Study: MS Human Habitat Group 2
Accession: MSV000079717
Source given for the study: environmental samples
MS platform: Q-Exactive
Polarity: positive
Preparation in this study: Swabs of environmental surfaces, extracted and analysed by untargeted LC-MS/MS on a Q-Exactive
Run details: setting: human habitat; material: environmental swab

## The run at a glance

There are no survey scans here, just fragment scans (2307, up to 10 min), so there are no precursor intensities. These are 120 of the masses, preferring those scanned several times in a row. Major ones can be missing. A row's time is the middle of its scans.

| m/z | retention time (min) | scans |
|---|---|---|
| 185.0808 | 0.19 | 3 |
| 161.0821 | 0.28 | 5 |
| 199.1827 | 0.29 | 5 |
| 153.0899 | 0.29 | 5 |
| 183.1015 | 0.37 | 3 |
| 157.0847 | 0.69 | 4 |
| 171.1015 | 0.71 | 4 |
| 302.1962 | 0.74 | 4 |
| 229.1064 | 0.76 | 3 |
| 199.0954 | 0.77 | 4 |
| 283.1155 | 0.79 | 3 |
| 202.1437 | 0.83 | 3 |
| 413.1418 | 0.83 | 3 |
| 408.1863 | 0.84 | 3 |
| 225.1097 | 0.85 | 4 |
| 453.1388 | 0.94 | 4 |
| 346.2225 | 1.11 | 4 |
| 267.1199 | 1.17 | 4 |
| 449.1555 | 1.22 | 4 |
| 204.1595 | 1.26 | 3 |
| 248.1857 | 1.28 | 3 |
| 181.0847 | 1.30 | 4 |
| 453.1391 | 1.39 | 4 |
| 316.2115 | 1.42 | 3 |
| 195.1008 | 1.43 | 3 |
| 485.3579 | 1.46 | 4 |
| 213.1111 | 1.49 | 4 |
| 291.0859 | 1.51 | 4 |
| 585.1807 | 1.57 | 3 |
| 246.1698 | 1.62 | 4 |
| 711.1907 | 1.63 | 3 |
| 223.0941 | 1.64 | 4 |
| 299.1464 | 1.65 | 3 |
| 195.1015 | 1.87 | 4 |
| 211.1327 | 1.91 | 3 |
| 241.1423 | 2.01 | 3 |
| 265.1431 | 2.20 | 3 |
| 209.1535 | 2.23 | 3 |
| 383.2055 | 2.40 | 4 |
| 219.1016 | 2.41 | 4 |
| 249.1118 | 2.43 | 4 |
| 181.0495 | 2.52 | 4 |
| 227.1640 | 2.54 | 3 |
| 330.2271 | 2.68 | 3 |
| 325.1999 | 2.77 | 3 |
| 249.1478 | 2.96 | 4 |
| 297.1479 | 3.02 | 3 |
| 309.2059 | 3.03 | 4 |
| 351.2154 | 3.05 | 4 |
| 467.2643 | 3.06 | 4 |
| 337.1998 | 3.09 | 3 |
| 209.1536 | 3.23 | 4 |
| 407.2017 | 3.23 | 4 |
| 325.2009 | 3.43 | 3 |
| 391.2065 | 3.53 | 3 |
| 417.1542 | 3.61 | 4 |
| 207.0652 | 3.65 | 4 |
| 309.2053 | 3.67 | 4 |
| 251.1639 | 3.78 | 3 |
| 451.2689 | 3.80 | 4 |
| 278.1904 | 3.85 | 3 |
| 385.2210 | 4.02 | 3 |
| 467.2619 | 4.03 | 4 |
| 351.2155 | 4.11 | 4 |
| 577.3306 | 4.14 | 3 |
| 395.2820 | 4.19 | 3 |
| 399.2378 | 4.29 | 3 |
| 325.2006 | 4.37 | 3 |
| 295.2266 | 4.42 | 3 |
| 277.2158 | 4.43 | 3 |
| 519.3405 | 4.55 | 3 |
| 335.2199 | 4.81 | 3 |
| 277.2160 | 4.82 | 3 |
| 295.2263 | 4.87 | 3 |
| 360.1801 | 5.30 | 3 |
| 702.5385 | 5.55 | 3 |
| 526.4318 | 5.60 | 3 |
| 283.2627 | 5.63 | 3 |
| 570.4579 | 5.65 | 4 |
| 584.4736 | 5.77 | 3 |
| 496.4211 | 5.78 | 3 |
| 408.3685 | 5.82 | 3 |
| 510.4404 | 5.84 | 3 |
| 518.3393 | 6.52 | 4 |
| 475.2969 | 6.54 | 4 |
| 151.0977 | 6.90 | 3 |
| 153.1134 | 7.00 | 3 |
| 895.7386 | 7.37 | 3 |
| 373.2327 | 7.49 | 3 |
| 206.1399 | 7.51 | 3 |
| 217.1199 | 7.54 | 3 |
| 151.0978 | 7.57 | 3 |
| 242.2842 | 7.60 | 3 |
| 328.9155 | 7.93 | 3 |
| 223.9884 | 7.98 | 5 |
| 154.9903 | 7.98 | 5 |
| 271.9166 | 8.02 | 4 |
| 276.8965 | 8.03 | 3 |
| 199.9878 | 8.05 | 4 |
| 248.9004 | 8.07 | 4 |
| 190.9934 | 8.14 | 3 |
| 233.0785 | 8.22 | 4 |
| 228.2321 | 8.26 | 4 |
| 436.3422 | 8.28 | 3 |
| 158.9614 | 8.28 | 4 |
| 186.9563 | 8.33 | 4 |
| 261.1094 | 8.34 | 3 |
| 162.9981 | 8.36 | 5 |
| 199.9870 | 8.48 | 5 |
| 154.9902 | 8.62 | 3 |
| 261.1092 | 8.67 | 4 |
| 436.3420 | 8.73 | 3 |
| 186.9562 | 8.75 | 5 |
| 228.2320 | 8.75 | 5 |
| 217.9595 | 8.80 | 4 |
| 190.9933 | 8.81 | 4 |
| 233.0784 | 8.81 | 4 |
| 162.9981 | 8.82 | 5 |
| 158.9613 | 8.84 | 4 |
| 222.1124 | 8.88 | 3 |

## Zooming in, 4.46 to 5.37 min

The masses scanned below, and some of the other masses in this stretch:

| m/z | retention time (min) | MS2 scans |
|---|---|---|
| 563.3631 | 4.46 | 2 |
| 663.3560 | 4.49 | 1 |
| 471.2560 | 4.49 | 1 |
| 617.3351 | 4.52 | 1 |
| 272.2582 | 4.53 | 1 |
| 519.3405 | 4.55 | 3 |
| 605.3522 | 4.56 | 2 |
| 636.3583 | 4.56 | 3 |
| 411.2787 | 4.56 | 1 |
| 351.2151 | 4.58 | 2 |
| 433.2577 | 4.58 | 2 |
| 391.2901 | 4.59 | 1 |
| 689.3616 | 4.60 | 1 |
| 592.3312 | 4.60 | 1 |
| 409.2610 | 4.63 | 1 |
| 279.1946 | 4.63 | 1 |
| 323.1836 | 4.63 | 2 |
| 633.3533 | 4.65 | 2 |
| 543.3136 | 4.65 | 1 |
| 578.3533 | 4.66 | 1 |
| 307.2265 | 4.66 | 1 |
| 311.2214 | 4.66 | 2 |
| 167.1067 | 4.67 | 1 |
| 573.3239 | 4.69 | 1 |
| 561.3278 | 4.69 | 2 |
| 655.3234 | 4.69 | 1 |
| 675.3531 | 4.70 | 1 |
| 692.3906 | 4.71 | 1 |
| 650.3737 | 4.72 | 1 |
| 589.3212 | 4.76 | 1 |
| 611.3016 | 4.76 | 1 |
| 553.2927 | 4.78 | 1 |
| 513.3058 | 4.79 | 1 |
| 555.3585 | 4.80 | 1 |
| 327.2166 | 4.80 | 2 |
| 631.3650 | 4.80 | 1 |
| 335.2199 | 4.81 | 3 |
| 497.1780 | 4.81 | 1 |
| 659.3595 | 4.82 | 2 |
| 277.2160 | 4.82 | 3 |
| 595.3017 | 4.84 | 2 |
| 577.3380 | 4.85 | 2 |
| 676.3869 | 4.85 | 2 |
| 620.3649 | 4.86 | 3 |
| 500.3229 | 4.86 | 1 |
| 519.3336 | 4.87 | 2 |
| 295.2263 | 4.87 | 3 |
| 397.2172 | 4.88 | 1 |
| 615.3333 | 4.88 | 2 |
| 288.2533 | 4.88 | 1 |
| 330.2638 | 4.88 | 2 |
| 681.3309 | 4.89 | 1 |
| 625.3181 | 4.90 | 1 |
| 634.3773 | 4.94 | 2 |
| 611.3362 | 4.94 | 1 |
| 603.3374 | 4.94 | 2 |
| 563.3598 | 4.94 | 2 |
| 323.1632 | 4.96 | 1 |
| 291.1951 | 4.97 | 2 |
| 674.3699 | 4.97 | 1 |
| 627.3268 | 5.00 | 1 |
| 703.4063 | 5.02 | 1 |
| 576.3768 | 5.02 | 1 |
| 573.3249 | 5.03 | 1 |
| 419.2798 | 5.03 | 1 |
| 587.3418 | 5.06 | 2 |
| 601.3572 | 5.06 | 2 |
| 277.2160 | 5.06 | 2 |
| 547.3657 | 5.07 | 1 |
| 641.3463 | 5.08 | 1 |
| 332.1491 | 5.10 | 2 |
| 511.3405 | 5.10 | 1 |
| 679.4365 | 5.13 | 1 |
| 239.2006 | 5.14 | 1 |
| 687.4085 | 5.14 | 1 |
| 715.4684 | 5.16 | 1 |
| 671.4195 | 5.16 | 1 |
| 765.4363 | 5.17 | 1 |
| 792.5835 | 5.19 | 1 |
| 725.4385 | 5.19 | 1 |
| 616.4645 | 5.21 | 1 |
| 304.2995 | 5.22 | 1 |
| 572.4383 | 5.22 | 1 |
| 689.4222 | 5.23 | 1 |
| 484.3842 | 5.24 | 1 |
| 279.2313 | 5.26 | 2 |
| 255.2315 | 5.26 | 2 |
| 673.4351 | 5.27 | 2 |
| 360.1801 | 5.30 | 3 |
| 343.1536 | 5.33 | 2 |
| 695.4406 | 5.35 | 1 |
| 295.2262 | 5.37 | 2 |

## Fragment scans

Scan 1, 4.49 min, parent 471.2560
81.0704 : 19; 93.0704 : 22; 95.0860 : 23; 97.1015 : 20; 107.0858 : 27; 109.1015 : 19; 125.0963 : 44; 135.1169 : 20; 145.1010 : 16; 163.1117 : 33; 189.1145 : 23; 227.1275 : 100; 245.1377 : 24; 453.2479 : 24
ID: Likely formula C24H38O9 ([M+H]+, ion C24H39O9+). Confidence 0.81.
Assigned peaks: 81.0704 C6H9+ | 93.0704 C7H9+ | 95.0860 C7H11+ | 97.1015 C7H13+ | 107.0858 C8H11+ | 109.1015 C8H13+ | 135.1169 C10H15+ | 145.1010 C11H13+ | 163.1117 C11H15O+ | 227.1275 C12H19O4+ | 245.1377 C12H21O5+ | 453.2479 C24H37O8+ loss of H2O

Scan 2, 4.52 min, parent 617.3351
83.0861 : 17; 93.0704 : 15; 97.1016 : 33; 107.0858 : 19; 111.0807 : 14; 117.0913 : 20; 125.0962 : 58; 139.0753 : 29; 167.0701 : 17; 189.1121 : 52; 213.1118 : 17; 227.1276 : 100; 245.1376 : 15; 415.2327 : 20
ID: Ranked ion formulas (unconfirmed): C31H53O10S+ 0.10. Low-mass fragments fit 117.0913 C6H13O2+, 111.0807 C7H11O+, 107.0858 C8H11+, 97.1016 C7H13+, 93.0704 C7H9+, 83.0861 C6H11+.

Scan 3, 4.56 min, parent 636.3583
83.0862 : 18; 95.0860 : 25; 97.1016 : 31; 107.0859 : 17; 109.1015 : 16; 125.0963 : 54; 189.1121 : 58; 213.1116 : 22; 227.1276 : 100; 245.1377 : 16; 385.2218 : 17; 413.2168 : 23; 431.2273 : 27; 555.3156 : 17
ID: Likely formula C30H50O13 ([M+NH4]+, ion C30H54NO13+). Confidence 0.96.
Assigned peaks: 83.0862 C6H11+ | 95.0860 C7H11+ | 97.1016 C7H13+ | 107.0859 C8H11+ | 109.1015 C8H13+ | 189.1121 C9H17O4+ | 213.1116 C11H17O4+ | 227.1276 C12H19O4+ | 245.1377 C12H21O5+ | 385.2218 C20H33O7+ | 413.2168 C21H33O8+ | 431.2273 C21H35O9+ | 555.3156 C29H47O10+

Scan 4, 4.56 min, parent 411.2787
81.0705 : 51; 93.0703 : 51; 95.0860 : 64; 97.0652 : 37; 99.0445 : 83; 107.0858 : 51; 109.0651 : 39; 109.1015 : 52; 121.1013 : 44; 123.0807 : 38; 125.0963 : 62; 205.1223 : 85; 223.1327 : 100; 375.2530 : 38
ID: Low-mass fragments fit 109.1015 C8H13+, 109.0651 C7H9O+, 107.0858 C8H11+, 99.0445 C5H7O2+, 97.0652 C6H9O+, 95.0860 C7H11+, 93.0703 C7H9+, 81.0705 C6H9+.

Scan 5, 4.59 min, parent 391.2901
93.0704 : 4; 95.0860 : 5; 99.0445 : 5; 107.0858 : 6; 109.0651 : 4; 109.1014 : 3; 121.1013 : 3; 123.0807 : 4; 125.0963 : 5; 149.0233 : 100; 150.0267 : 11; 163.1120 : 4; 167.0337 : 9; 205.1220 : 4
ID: Low-mass fragments fit 107.0858 C8H11+, 99.0445 C5H7O2+.

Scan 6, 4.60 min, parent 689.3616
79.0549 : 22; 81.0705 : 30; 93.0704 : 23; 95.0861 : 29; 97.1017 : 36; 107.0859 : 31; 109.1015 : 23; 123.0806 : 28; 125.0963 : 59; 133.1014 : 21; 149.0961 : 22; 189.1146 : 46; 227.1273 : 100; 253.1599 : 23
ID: Low-mass fragments fit 109.1015 C8H13+, 107.0859 C8H11+, 97.1017 C7H13+, 95.0861 C7H11+, 93.0704 C7H9+, 81.0705 C6H9+, 79.0549 C6H7+.

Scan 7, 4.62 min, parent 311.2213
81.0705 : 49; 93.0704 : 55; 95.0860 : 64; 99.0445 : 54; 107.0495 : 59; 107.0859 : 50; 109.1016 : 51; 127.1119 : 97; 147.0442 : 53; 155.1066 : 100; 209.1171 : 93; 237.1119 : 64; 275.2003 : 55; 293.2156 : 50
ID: The ion is C18H31O4+. Confidence 1.00.
Assigned peaks: 81.0705 C6H9+ | 93.0704 C7H9+ | 95.0860 C7H11+ | 99.0445 C5H7O2+ | 107.0495 C7H7O+ | 107.0859 C8H11+ | 109.1016 C8H13+ | 127.1119 C8H15O+ loss of C10H16O3 | 147.0442 C9H7O2+ | 155.1066 C9H15O2+ loss of C9H16O2 | 209.1171 C12H17O3+ loss of C6H14O | 275.2003 C18H27O2+ loss of 2 H2O

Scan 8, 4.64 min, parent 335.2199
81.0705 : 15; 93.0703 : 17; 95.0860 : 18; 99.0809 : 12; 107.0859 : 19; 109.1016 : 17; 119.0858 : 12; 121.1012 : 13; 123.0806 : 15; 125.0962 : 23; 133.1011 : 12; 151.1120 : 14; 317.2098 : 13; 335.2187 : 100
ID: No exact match. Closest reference: FA 18:3;O2 ([M+H-H2O]+ 293.2111), shifted by +42.0106 (+C2H2O). That gives C20H31O4+. The scaffold is a hypothesis.
Assigned peaks: 81.0705 C6H9+ | 93.0703 C7H9+ | 95.0860 C7H11+ | 107.0859 C8H11+ | 109.1016 C8H13+ | 119.0858 C9H11+ | 151.1120 C10H15O+ loss of C10H16O3 | 335.2187 C20H31O4+ (precursor)

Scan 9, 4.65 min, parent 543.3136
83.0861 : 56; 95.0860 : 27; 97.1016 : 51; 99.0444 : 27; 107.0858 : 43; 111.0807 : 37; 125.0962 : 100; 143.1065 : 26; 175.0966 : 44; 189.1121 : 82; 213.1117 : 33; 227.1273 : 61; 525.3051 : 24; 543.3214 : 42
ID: Tentative composition C28H47O10+. Confidence 0.88.
Assigned peaks: 83.0861 C6H11+ | 95.0860 C7H11+ | 97.1016 C7H13+ | 99.0444 C5H7O2+ | 107.0858 C8H11+ | 111.0807 C7H11O+ | 143.1065 C8H15O2+ | 175.0966 C8H15O4+ | 189.1121 C9H17O4+ | 213.1117 C11H17O4+ | 227.1273 C12H19O4+ | 525.3051 C28H45O9+ loss of H2O | 543.3214 C28H47O10+ (precursor)

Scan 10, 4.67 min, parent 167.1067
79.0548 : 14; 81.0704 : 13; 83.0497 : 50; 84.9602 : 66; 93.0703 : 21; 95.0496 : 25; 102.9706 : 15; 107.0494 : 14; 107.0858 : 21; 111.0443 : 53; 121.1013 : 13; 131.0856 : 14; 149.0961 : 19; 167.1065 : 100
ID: Likely formula C10H14O2 ([M+H]+, ion C10H15O2+). Confidence 0.86.
Assigned peaks: 79.0548 C6H7+ loss of C4H8O2 | 81.0704 C6H9+ loss of C4H6O2 | 83.0497 C5H7O+ loss of C5H8O | 93.0703 C7H9+ loss of C3H6O2 | 95.0496 C6H7O+ loss of C4H8O | 107.0494 C7H7O+ loss of C3H8O | 107.0858 C8H11+ loss of C2H4O2 | 111.0443 C6H7O2+ loss of C4H8 | 131.0856 C10H11+ loss of 2 H2O | 167.1065 C10H15O2+ (precursor)

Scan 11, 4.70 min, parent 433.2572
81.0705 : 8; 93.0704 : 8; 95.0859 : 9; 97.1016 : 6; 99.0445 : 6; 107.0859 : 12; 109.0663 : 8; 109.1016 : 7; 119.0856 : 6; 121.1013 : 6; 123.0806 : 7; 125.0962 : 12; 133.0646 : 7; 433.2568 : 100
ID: Tentative composition C25H37O6+. A better scan would help confirm this. Confidence 0.59.
Assigned peaks: 81.0705 C6H9+ | 93.0704 C7H9+ | 95.0859 C7H11+ | 97.1016 C7H13+ | 99.0445 C5H7O2+ | 107.0859 C8H11+ | 109.1016 C8H13+ | 119.0856 C9H11+ | 133.0646 C9H9O+ | 433.2568 C25H37O6+ (precursor)

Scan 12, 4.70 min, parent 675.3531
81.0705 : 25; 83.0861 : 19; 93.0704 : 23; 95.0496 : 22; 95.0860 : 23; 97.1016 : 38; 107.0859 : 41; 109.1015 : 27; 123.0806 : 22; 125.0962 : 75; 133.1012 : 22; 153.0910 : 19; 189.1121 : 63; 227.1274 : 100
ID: Ranked ion formulas (unconfirmed): C40H51O9+ 0.46. Low-mass fragments fit 109.1015 C8H13+, 107.0859 C8H11+, 97.1016 C7H13+, 95.0860 C7H11+, 95.0496 C6H7O+, 93.0704 C7H9+, 83.0861 C6H11+, 81.0705 C6H9+.

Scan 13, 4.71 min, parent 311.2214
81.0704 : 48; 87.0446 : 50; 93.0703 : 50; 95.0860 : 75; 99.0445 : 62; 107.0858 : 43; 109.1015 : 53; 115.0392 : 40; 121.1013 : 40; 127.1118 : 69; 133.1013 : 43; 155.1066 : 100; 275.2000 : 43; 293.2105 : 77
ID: The ion is C18H31O4+. Confidence 1.00.
Assigned peaks: 81.0704 C6H9+ | 87.0446 C4H7O2+ | 93.0703 C7H9+ | 95.0860 C7H11+ | 99.0445 C5H7O2+ | 107.0858 C8H11+ | 109.1015 C8H13+ | 115.0392 C5H7O3+ loss of C13H24O | 127.1118 C8H15O+ loss of C10H16O3 | 155.1066 C9H15O2+ loss of C9H16O2 | 275.2000 C18H27O2+ loss of 2 H2O | 293.2105 C18H29O3+ loss of H2O

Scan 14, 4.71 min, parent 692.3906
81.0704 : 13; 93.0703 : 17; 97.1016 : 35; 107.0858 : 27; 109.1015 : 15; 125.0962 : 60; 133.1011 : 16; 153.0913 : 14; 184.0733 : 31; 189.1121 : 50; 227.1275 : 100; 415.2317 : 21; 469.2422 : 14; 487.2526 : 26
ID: Low-mass fragments fit 109.1015 C8H13+, 107.0858 C8H11+, 97.1016 C7H13+, 93.0703 C7H9+, 81.0704 C6H9+.

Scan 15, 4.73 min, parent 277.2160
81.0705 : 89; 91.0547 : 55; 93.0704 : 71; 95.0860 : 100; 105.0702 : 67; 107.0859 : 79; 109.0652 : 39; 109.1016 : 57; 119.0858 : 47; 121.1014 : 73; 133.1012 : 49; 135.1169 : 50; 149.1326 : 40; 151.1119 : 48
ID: C18H28O2, [M+H]+: FA 18:4 or an isomer (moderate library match). Double-bond position and branching are not determined.
Assigned peaks: 81.0705 C6H9+ loss of C12H20O2 | 91.0547 C7H7+ loss of C11H22O2 | 93.0704 C7H9+ loss of C11H20O2 | 95.0860 C7H11+ loss of C11H18O2 | 105.0702 C8H9+ loss of C10H20O2 | 107.0859 C8H11+ loss of C10H18O2 | 109.0652 C7H9O+ loss of C11H20O | 109.1016 C8H13+ loss of C10H16O2 | 119.0858 C9H11+ loss of C9H18O2 | 135.1169 C10H15+ loss of C8H14O2 | 149.1326 C11H17+ loss of C7H12O2 | 151.1119 C10H15O+ loss of C8H14O

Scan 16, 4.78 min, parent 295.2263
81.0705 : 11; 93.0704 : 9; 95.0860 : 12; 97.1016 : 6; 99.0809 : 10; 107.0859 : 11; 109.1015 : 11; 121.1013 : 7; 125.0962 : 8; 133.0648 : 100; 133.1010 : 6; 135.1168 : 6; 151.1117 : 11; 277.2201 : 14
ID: Likely formula C18H30O3 ([M+H]+, ion C18H31O3+). Confidence 0.92.
Assigned peaks: 81.0705 C6H9+ | 93.0704 C7H9+ | 95.0860 C7H11+ | 97.1016 C7H13+ loss of C11H18O3 | 99.0809 C6H11O+ loss of C12H20O2 | 107.0859 C8H11+ loss of C10H20O3 | 109.1015 C8H13+ loss of C10H18O3 | 133.0648 C9H9O+ | 135.1168 C10H15+ loss of C8H16O3 | 151.1117 C10H15O+ loss of C8H16O2

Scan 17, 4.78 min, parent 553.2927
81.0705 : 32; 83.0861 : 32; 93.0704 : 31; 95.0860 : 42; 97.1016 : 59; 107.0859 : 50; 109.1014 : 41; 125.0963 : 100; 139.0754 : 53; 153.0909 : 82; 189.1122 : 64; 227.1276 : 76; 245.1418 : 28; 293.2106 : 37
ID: Ranked ion formulas (unconfirmed): C36H41O5+ 0.12. Low-mass fragments fit 109.1014 C8H13+, 107.0859 C8H11+, 97.1016 C7H13+, 95.0860 C7H11+, 93.0704 C7H9+, 83.0861 C6H11+, 81.0705 C6H9+.

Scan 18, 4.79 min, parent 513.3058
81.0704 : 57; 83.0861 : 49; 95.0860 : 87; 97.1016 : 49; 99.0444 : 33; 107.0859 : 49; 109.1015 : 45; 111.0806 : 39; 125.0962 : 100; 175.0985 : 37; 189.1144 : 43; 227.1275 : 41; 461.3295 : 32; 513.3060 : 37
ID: Low-mass fragments fit 111.0806 C7H11O+, 109.1015 C8H13+, 107.0859 C8H11+, 99.0444 C5H7O2+, 97.1016 C7H13+, 95.0860 C7H11+, 83.0861 C6H11+, 81.0704 C6H9+.

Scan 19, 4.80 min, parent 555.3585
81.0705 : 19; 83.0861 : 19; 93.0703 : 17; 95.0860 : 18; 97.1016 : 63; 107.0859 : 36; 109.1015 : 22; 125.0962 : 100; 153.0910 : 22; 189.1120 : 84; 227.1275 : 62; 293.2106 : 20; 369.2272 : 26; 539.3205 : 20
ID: Low-mass fragments fit 109.1015 C8H13+, 107.0859 C8H11+, 97.1016 C7H13+, 95.0860 C7H11+, 93.0703 C7H9+, 83.0861 C6H11+, 81.0705 C6H9+.

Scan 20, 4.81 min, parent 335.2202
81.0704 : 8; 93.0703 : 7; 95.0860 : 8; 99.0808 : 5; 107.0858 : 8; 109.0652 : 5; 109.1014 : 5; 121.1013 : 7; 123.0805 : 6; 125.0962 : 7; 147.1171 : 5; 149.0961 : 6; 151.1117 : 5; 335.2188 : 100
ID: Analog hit: FA 18:3;O2 | [M+H-H2O]+ | delta +42.0106 | +C2H2O. That gives C20H31O4+. The link is tentative.
Assigned peaks: 81.0704 C6H9+ | 93.0703 C7H9+ | 95.0860 C7H11+ | 107.0858 C8H11+ | 109.0652 C7H9O+ | 109.1014 C8H13+ | 147.1171 C11H15+ loss of C9H16O4 | 151.1117 C10H15O+ loss of C10H16O3 | 335.2188 C20H31O4+ (precursor)

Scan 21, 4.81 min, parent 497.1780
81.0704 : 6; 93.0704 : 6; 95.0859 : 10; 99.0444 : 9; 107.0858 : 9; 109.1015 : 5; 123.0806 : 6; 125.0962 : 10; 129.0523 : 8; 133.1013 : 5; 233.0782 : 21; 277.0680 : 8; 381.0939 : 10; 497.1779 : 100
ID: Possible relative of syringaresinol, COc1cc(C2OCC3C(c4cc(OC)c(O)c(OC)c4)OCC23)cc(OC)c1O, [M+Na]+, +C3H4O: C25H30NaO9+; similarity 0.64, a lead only. Ranked ion formulas (unconfirmed): C25H30NaO9+ 0.32; C22H34KO10+ 0.09. Low-mass fragments fit 109.1015 C8H13+, 107.0858 C8H11+, 99.0444 C5H7O2+, 95.0859 C7H11+, 93.0704 C7H9+, 81.0704 C6H9+.

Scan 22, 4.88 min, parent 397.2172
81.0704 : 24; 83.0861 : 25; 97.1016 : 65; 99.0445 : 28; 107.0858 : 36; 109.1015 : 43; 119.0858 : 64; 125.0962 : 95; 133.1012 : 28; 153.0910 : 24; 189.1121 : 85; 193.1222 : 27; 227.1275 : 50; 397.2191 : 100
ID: Ranked ion formulas (unconfirmed): C16H33N2O9+ 0.29. Low-mass fragments fit 119.0858 C9H11+, 109.1015 C8H13+, 107.0858 C8H11+, 99.0445 C5H7O2+, 97.1016 C7H13+, 83.0861 C6H11+, 81.0704 C6H9+.

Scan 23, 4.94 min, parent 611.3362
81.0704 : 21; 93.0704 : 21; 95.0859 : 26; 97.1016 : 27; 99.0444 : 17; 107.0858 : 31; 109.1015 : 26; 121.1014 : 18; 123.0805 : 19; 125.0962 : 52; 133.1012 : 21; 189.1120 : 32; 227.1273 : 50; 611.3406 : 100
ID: Ranked ion formulas (unconfirmed): C39H47O6+ 0.41. Low-mass fragments fit 109.1015 C8H13+, 107.0858 C8H11+, 99.0444 C5H7O2+, 97.1016 C7H13+, 95.0859 C7H11+, 93.0704 C7H9+, 81.0704 C6H9+.

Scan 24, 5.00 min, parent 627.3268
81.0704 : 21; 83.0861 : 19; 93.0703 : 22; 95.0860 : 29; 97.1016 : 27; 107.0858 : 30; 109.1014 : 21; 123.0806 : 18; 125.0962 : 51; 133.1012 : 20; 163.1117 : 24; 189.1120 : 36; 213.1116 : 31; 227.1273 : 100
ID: Ranked ion formulas (unconfirmed): C34H47N2O9+ 0.22. Low-mass fragments fit 109.1014 C8H13+, 107.0858 C8H11+, 97.1016 C7H13+, 95.0860 C7H11+, 93.0703 C7H9+, 83.0861 C6H11+, 81.0704 C6H9+.

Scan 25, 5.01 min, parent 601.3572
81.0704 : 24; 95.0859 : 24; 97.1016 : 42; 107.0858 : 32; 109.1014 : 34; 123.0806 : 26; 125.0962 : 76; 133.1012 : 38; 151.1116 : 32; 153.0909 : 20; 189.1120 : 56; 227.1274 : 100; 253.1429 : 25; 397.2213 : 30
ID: Ranked ion formulas (unconfirmed): C31H53O11+ 0.83. Top candidate: [M+H]+ of C31H52O11. Assuming C31H53O11+: fragment formulas: 397.2213 C21H33O7+, 253.1429 C14H21O4+, 227.1274 C12H19O4+, 189.1120 C9H17O4+, 153.0909 C9H13O2+, 151.1116 C10H15O+, 109.1014 C8H13+, 107.0858 C8H11+, 97.1016 C7H13+, 95.0859 C7H11+, 81.0704 C6H9+.

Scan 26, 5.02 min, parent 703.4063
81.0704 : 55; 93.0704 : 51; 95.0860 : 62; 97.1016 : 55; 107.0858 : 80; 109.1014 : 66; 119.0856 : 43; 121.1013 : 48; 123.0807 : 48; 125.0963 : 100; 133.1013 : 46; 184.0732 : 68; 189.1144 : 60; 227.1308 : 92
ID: Low-mass fragments fit 119.0856 C9H11+, 109.1014 C8H13+, 107.0858 C8H11+, 97.1016 C7H13+, 95.0860 C7H11+, 93.0704 C7H9+, 81.0704 C6H9+.

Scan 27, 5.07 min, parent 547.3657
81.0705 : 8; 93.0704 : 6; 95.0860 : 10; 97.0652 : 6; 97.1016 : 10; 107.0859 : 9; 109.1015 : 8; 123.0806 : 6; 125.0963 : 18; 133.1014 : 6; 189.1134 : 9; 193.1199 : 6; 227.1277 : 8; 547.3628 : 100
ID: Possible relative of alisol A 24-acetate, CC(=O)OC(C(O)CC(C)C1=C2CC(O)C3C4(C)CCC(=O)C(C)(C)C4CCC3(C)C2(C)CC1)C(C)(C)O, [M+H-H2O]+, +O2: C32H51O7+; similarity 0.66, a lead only. Low-mass fragments fit 109.1015 C8H13+, 107.0859 C8H11+, 97.1016 C7H13+, 97.0652 C6H9O+, 95.0860 C7H11+, 93.0704 C7H9+, 81.0705 C6H9+.

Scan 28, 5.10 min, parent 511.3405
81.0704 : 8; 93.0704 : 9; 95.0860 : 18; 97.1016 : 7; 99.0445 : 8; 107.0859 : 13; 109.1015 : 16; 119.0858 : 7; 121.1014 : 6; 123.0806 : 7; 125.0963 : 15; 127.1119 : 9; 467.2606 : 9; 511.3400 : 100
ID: Tentative composition C30H48NaO5+. Confidence 0.62.
Assigned peaks: 81.0704 C6H9+ | 93.0704 C7H9+ | 95.0860 C7H11+ | 97.1016 C7H13+ | 99.0445 C5H7O2+ | 107.0859 C8H11+ | 109.1015 C8H13+ | 119.0858 C9H11+ | 127.1119 C8H15O+ | 511.3400 C30H48NaO5+ (precursor)

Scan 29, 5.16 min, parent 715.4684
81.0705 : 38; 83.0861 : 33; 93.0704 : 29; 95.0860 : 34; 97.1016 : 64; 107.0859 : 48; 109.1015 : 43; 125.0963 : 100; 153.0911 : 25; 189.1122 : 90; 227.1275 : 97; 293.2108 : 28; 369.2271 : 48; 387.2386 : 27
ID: Low-mass fragments fit 109.1015 C8H13+, 107.0859 C8H11+, 97.1016 C7H13+, 95.0860 C7H11+, 93.0704 C7H9+, 83.0861 C6H11+, 81.0705 C6H9+.

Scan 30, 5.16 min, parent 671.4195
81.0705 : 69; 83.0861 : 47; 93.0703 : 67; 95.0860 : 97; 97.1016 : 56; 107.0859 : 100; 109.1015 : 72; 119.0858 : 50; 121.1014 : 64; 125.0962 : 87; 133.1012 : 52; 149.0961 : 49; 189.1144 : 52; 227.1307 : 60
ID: Low-mass fragments fit 119.0858 C9H11+, 109.1015 C8H13+, 107.0859 C8H11+, 97.1016 C7H13+, 95.0860 C7H11+, 93.0703 C7H9+, 83.0861 C6H11+, 81.0705 C6H9+.

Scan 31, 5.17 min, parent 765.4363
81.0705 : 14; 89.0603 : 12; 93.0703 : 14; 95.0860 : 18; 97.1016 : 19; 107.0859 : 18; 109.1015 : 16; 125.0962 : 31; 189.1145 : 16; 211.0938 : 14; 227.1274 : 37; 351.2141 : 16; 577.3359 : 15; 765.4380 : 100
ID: Likely formula C39H66O13 ([M+Na]+, ion C39H66NaO13+). This ion alone may not settle the call. Confidence 0.76.
Assigned peaks: 81.0705 C6H9+ | 89.0603 C4H9O2+ | 93.0703 C7H9+ | 95.0860 C7H11+ | 97.1016 C7H13+ | 107.0859 C8H11+ | 109.1015 C8H13+ | 211.0938 C9H16NaO4+ | 227.1274 C12H19O4+ | 351.2141 C18H32NaO5+ | 765.4380 C39H66NaO13+ (precursor)

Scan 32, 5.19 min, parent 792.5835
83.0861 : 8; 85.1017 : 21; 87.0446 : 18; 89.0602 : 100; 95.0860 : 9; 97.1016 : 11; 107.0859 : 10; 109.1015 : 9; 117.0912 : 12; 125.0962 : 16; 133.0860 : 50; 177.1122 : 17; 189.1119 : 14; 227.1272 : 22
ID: Low-mass fragments fit 117.0912 C6H13O2+, 109.1015 C8H13+, 107.0859 C8H11+, 97.1016 C7H13+, 95.0860 C7H11+, 89.0602 C4H9O2+, 87.0446 C4H7O2+, 85.1017 C6H13+, 83.0861 C6H11+. Possible markers: 89.0602 (polyethylene glycol unit).

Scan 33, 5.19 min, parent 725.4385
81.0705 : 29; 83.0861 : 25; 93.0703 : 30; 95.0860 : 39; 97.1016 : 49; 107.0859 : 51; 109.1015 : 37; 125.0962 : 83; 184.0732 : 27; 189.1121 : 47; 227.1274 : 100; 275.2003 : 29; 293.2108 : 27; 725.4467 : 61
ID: Ranked ion formulas (unconfirmed): C39H66O10P+ 0.27; C46H61O7+ 0.10. Low-mass fragments fit 109.1015 C8H13+, 107.0859 C8H11+, 97.1016 C7H13+, 95.0860 C7H11+, 93.0703 C7H9+, 83.0861 C6H11+, 81.0705 C6H9+.

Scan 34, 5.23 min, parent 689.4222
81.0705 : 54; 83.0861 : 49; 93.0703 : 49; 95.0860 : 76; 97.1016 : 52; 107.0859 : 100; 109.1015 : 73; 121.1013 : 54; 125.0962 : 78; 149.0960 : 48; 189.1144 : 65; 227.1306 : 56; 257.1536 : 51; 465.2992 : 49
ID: Low-mass fragments fit 109.1015 C8H13+, 107.0859 C8H11+, 97.1016 C7H13+, 95.0860 C7H11+, 93.0703 C7H9+, 83.0861 C6H11+, 81.0705 C6H9+.

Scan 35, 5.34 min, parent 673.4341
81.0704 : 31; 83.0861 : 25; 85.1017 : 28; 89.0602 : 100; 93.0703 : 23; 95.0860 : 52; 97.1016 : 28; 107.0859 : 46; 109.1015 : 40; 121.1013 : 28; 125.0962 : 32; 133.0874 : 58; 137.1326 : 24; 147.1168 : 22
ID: Low-mass fragments fit 147.1168 C11H15+, 137.1326 C10H17+, 109.1015 C8H13+, 107.0859 C8H11+, 97.1016 C7H13+, 95.0860 C7H11+, 93.0703 C7H9+, 89.0602 C4H9O2+, 85.1017 C6H13+, 83.0861 C6H11+, 81.0704 C6H9+. Possible markers: 89.0602 (polyethylene glycol unit).

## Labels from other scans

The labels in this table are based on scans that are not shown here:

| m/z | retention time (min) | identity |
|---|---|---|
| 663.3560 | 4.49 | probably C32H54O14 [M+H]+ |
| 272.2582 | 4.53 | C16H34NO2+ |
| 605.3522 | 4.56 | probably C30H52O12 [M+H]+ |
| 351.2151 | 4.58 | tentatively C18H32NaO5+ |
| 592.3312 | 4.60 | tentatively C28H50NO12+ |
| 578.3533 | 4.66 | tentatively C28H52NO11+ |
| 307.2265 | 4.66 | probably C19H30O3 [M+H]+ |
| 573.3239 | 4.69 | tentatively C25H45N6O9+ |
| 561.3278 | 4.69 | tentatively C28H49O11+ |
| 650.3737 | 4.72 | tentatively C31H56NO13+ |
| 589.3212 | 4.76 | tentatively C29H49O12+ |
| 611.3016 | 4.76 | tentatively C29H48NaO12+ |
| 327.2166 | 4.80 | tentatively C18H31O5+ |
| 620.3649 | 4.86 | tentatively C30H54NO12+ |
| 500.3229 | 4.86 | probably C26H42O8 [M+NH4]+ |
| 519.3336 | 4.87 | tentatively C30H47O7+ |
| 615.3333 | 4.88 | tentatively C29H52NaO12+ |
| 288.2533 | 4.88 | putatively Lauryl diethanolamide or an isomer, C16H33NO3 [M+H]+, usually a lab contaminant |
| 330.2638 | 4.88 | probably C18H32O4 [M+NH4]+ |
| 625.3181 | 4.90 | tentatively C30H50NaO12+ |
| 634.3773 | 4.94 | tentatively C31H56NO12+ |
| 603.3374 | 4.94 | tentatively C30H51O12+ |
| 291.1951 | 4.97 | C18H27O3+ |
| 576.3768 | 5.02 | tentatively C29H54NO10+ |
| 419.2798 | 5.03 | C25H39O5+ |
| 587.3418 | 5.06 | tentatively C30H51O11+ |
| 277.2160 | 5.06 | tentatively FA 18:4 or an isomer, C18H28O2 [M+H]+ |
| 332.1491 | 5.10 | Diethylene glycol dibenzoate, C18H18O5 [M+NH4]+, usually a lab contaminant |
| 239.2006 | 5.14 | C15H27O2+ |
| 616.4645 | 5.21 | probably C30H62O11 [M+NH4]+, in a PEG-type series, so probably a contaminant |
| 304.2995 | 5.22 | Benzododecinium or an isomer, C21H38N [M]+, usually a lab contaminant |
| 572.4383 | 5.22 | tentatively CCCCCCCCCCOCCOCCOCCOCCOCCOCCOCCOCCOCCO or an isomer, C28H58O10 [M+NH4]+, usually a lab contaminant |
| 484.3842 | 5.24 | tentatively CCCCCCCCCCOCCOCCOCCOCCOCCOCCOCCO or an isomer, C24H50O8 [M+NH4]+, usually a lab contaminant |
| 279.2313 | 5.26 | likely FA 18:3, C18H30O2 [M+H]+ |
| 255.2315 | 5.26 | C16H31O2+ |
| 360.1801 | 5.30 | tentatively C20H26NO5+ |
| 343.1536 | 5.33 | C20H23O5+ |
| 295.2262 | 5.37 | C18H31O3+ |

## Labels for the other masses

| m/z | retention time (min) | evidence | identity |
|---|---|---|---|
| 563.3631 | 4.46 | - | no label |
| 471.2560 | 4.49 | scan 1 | probably C24H38O9 [M+H]+ |
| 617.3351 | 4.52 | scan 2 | no label |
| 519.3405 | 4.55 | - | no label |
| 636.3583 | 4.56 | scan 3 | probably C30H50O13 [M+NH4]+ |
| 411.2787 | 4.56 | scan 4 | no label |
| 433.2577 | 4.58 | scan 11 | tentatively C25H37O6+ |
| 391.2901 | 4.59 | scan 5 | no label |
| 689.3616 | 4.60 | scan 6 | no label |
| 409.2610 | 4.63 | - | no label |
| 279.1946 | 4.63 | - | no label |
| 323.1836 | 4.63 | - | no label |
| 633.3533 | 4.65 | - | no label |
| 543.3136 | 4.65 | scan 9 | tentatively C28H47O10+ |
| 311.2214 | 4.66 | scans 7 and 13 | C18H31O4+ |
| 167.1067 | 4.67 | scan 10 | probably C10H14O2 [M+H]+ |
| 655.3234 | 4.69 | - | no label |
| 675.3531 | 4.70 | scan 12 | no label |
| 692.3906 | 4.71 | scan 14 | no label |
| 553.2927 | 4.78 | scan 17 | no label |
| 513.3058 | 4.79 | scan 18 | no label |
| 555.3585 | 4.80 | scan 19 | no label |
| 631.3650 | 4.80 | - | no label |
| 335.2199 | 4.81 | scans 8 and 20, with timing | C20H31O4+, though it may just be [M+Na]+ of the molecule that gives 330.2638 (C18H32O4) |
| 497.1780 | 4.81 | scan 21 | no label |
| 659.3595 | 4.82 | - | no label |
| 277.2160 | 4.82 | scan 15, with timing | tentatively FA 18:4 or an isomer, C18H28O2 [M+H]+, though it may just be [M+H-H2O]+ of the molecule that gives 295.2263 (C18H30O3) |
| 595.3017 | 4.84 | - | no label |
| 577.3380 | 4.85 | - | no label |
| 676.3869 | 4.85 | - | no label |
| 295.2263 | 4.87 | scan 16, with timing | probably [M+H-H2O]+ of the molecule that gives 330.2638 (C18H32O4) |
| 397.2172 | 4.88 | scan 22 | no label |
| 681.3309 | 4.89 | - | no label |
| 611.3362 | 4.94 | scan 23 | no label |
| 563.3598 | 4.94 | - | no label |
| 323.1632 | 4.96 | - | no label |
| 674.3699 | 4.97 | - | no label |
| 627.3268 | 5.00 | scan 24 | no label |
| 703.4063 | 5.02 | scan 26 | no label |
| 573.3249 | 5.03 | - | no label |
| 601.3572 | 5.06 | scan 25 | no label |
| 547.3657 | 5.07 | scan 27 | no label |
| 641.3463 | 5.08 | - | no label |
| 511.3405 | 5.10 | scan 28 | tentatively C30H48NaO5+ |
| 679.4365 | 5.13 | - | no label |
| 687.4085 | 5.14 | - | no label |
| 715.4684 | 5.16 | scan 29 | no label |
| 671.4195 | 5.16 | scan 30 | no label |
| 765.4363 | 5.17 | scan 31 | probably C39H66O13 [M+Na]+ |
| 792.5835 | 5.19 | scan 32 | no label |
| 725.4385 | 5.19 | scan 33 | no label |
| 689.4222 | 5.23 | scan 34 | no label |
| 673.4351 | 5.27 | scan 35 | no label |
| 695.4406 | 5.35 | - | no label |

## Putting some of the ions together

- At 4.88 min, 2 masses probably come from one molecule, C18H32O4: 330.2638 [M+NH4]+ and 295.2263 [M+H-H2O]+.